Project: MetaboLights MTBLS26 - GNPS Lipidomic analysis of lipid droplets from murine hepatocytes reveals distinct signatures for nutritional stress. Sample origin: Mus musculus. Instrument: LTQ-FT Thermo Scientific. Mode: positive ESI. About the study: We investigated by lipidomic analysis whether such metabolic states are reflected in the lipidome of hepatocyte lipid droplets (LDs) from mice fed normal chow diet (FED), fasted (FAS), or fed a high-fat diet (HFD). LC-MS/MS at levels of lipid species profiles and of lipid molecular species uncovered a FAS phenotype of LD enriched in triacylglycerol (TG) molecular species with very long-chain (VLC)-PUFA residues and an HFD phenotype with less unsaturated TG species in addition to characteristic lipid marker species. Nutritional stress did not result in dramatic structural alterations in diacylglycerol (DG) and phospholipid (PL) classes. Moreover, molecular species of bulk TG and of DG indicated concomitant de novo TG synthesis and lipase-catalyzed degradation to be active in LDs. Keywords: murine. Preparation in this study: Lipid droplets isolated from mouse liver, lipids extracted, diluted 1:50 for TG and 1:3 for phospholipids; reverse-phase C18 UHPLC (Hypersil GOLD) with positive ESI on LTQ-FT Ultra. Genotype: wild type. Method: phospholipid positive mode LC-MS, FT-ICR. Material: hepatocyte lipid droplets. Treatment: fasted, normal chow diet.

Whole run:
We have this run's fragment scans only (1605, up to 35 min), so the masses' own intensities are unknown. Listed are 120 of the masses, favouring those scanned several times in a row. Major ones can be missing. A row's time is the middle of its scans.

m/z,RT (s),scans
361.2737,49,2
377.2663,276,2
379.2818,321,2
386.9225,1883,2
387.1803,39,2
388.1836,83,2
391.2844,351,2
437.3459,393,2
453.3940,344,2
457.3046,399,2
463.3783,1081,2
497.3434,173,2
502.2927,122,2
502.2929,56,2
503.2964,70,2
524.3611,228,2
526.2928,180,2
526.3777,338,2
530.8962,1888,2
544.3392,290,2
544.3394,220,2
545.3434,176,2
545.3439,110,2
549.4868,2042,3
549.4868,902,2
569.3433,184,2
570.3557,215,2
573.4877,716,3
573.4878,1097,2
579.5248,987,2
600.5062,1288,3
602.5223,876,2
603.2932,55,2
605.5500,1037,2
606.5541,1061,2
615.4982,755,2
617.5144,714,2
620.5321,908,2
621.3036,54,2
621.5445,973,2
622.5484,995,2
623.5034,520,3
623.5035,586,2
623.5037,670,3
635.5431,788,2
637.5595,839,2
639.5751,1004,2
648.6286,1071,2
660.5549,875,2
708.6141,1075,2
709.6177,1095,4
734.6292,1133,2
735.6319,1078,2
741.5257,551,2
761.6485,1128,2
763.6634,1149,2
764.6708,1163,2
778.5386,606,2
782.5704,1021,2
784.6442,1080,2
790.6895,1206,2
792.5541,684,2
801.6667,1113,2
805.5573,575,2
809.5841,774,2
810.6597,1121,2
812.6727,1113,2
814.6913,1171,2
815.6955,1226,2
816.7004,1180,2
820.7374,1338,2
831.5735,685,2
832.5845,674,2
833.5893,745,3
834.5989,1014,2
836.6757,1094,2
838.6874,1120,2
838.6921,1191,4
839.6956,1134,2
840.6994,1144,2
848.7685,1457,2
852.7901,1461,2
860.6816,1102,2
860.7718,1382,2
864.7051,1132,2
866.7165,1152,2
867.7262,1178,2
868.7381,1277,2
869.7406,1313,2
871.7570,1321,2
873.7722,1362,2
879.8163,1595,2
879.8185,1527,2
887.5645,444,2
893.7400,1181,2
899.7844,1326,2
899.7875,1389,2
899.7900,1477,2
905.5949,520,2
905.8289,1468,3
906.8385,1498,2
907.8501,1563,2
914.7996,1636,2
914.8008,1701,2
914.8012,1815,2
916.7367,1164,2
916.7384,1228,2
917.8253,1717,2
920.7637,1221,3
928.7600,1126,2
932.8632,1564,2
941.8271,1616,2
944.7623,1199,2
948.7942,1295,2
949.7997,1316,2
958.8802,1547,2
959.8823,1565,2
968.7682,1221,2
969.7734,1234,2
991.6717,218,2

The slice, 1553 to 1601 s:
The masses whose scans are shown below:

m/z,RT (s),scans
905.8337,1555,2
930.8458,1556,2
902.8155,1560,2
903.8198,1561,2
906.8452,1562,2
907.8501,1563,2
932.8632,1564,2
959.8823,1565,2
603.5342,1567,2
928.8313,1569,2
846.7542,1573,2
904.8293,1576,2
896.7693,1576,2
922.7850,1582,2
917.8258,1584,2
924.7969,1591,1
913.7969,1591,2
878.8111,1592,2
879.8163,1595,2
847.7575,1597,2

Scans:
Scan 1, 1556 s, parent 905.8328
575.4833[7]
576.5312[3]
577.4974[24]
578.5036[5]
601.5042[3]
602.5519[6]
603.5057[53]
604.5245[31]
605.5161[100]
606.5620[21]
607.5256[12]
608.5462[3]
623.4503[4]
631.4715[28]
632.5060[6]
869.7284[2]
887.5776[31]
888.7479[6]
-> Best ion formula, uncertain: C57H110NO6+. The selected precursor is its M+1 isotope peak. (p = 0.62)

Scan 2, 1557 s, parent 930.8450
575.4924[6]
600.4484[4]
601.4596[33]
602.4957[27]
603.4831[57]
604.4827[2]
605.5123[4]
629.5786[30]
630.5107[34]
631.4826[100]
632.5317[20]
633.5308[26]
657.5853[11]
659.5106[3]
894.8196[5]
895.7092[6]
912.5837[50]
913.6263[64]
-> Best ion formula, uncertain: C59H112NO6+. Some main peaks are unassigned, so the spectrum may be mixed.

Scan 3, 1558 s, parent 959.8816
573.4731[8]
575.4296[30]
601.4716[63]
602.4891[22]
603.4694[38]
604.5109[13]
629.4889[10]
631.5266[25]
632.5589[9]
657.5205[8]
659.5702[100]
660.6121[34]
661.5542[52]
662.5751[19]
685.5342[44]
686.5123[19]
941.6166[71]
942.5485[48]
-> Best ion formula, uncertain: C61H116NO6+. The selected precursor is its M+1 isotope peak.

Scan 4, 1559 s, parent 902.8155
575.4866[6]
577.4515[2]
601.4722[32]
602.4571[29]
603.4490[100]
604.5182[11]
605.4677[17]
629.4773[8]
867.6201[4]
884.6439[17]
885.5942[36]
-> Best ion formula, uncertain: C57H108NO6+. Some main peaks are unassigned, so the spectrum may be mixed.

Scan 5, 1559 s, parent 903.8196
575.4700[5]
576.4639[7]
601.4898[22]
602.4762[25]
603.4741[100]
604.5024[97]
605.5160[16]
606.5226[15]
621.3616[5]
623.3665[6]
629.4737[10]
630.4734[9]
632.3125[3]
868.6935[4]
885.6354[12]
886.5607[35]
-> Best ion formula, uncertain: C57H108NO6+. The selected precursor is its M+1 isotope peak.

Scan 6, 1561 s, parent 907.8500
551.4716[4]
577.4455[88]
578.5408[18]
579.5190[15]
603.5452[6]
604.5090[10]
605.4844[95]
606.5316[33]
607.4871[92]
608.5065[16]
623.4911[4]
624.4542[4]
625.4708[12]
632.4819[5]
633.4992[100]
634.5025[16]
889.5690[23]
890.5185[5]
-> Best ion formula, uncertain: C57H112NO6+. The selected precursor is its M+1 isotope peak.

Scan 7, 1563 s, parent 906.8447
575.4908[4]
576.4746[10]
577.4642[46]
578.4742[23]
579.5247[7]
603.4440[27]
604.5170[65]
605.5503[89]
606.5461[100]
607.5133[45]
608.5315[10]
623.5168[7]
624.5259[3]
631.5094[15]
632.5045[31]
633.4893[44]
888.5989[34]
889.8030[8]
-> Best ion formula, uncertain: C57H112NO6+. Some main peaks are unassigned, so the spectrum may be mixed.

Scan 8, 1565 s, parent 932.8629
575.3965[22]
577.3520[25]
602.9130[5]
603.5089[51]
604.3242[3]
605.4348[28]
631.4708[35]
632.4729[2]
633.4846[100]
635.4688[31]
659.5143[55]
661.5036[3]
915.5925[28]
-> Ion formula C59H114NO6+; adduct and structure open. This scan alone may not settle the call. Some main peaks are unassigned, so the spectrum may be mixed.

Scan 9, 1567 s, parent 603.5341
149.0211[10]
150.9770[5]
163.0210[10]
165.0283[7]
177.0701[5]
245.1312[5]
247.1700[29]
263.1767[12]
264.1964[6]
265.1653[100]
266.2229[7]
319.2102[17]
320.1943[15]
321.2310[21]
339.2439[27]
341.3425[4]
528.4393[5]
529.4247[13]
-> Best ion formula, uncertain: C39H71O4+. This scan alone may not settle the call. Some main peaks are unassigned, so the spectrum may be mixed.

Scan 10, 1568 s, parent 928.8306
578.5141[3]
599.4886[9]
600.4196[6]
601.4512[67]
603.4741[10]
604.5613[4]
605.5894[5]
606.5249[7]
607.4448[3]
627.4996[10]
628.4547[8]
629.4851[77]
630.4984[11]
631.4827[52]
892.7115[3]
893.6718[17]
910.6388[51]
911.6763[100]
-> Best ion formula, uncertain: C59H110NO6+. This scan alone may not settle the call. Some main peaks are unassigned, so the spectrum may be mixed.

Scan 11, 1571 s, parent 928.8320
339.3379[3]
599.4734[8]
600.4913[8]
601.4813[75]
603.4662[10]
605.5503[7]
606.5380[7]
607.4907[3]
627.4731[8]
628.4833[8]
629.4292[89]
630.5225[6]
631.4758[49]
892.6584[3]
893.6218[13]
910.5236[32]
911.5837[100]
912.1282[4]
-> Best ion formula, uncertain: C59H110NO6+. Some main peaks are unassigned, so the spectrum may be mixed.

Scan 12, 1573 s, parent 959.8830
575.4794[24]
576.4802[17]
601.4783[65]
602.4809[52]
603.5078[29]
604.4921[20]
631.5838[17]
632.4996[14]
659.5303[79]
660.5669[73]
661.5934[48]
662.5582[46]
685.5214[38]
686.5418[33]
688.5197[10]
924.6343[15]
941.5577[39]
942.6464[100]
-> Best ion formula, uncertain: C61H116NO6+. The selected precursor is its M+1 isotope peak.

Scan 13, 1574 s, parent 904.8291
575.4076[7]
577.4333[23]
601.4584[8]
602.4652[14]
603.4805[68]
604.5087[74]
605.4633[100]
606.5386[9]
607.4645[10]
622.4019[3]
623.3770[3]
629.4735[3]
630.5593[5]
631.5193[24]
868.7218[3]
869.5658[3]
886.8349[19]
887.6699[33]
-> Best ion formula, uncertain: C57H110NO6+. This scan alone may not settle the call. Some main peaks are unassigned, so the spectrum may be mixed.

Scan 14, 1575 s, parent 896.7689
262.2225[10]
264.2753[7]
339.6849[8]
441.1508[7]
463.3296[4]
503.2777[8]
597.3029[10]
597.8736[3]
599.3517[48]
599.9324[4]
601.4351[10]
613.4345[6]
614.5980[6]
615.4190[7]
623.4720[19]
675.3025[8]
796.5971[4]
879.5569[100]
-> Ion formula C57H102NO6+; adduct and structure open. This scan alone may not settle the call. Some main peaks are unassigned, so the spectrum may be mixed.

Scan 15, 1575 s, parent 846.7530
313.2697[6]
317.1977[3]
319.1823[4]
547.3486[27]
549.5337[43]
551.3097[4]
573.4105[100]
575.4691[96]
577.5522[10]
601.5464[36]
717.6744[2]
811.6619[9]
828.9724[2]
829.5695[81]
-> Best ion formula, uncertain: C53H100NO6+. Some main peaks are unassigned, so the spectrum may be mixed.

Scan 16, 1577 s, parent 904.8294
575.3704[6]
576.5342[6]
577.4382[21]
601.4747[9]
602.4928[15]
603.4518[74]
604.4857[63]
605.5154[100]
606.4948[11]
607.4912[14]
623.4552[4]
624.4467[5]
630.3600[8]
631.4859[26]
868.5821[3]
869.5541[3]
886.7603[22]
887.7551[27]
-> Best ion formula, uncertain: C57H110NO6+. This scan alone may not settle the call. Some main peaks are unassigned, so the spectrum may be mixed.

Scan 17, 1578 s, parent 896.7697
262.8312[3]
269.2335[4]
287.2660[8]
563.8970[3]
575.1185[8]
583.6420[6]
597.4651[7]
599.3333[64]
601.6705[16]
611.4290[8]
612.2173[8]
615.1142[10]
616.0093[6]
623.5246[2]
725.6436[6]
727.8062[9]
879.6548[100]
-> Ion formula C57H102NO6+; adduct and structure open. This scan alone may not settle the call. Some main peaks are unassigned, so the spectrum may be mixed.

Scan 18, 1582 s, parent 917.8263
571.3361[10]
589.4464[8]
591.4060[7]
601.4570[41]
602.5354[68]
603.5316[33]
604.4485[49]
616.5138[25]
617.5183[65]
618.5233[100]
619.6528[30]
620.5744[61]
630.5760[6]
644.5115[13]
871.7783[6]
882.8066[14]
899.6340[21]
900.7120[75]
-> Best ion formula, uncertain: C57H109N2O6+. This ion alone may not settle the call. (p = 0.72).
Fragment ions:
  602.5354: C35H72NO6+
  617.5183: C39H69O5+
  619.6528: C41H83N2O+
  630.5760: C41H76NO3+

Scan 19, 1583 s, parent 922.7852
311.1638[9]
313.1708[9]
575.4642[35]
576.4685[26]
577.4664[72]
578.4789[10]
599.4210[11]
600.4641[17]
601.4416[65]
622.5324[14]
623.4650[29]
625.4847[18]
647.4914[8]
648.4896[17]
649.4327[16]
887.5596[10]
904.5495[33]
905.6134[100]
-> Best ion formula, uncertain: C59H104NO6+. (p = 0.71).
Fragment ions:
  311.1638: C20H23O3+
  575.4642: C36H63O5+
  577.4664: C39H61O3+
  578.4789: C35H64NO5+
  600.4641: C37H62NO5+
  601.4416: C37H61O6+
  623.4650: C40H63O5+
  625.4847: C40H65O5+

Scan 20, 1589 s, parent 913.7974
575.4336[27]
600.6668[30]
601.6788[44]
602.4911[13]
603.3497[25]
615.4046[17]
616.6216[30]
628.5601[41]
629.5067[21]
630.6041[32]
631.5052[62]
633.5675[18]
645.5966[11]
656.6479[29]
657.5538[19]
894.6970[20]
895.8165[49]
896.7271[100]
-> Best ion formula, uncertain: C57H105N2O6+. This ion alone may not settle the call. (p = 0.67).
Fragment ions:
  575.4336: C35H59O6+
  628.5601: C41H74NO3+
  630.6041: C38H80NO5+
  631.5052: C38H67N2O5+
  657.5538: C41H73N2O4+

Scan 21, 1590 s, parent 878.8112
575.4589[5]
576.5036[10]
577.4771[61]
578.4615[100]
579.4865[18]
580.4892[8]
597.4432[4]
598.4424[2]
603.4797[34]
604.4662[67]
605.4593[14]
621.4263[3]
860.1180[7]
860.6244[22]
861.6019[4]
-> Best ion formula, uncertain: C55H108NO6+. This scan alone may not settle the call. Some main peaks are unassigned, so the spectrum may be mixed.

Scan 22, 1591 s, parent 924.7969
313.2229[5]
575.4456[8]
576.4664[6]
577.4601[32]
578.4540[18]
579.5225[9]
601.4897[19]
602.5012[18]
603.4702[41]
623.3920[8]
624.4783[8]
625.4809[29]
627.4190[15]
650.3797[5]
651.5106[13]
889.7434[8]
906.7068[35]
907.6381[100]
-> Best ion formula, uncertain: C59H106NO6+. Some main peaks are unassigned, so the spectrum may be mixed.

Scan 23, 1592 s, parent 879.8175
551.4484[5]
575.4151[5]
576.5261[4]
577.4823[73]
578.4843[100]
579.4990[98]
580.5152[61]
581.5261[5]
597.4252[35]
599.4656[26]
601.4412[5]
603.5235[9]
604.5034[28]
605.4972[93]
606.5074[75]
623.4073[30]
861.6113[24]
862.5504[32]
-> Best ion formula, uncertain: C55H108NO6+. The selected precursor is its M+1 isotope peak.

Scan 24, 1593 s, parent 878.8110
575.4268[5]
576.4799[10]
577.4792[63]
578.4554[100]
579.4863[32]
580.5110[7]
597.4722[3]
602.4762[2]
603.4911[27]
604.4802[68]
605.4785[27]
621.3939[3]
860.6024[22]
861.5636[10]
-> Best ion formula, uncertain: C55H108NO6+. This scan alone may not settle the call. Some main peaks are unassigned, so the spectrum may be mixed.

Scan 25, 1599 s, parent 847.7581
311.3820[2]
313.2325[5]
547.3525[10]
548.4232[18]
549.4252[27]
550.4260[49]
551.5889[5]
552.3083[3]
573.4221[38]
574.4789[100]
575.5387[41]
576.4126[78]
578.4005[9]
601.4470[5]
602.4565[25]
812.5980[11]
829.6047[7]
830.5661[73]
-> Best ion formula, uncertain: C53H100NO6+. The selected precursor is its M+1 isotope peak.

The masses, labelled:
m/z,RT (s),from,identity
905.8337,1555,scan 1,perhaps an isotope peak of C57H110NO6+
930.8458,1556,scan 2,tentatively C59H112NO6+ (the spectrum may be mixed)
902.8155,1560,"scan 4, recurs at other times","tentatively C57H108NO6+ (the spectrum may be mixed) (perhaps background, or a peak's tail)"
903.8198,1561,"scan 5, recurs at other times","perhaps an isotope peak of C57H108NO6+ (perhaps background, or a peak's tail)"
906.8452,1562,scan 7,tentatively C57H112NO6+ (the spectrum may be mixed)
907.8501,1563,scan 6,perhaps an isotope peak of C57H112NO6+
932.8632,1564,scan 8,probably C59H114NO6+ (the spectrum may be mixed)
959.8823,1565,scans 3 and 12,perhaps an isotope peak of C61H116NO6+
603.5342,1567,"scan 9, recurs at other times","tentatively C39H71O4+ (the spectrum may be mixed) (perhaps background, or a peak's tail)"
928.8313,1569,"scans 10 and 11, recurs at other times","tentatively C59H110NO6+ (the spectrum may be mixed) (perhaps background, or a peak's tail)"
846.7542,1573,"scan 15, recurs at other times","tentatively C53H100NO6+ (the spectrum may be mixed) (perhaps background, or a peak's tail)"
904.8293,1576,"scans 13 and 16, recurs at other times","tentatively C57H110NO6+ (the spectrum may be mixed) (perhaps background, or a peak's tail)"
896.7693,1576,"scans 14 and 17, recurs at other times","probably C57H102NO6+ (the spectrum may be mixed) (perhaps background, or a peak's tail)"
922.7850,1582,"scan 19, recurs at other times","tentatively C59H104NO6+ (perhaps background, or a peak's tail)"
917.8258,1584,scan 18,tentatively C57H109N2O6+
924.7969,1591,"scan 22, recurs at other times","tentatively C59H106NO6+ (the spectrum may be mixed) (perhaps background, or a peak's tail)"
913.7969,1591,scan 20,tentatively C57H105N2O6+
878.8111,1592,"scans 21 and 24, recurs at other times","tentatively C55H108NO6+ (the spectrum may be mixed) (perhaps background, or a peak's tail)"
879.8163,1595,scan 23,perhaps an isotope peak of C55H108NO6+
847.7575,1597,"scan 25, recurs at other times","perhaps an isotope peak of C53H100NO6+ (perhaps background, or a peak's tail)"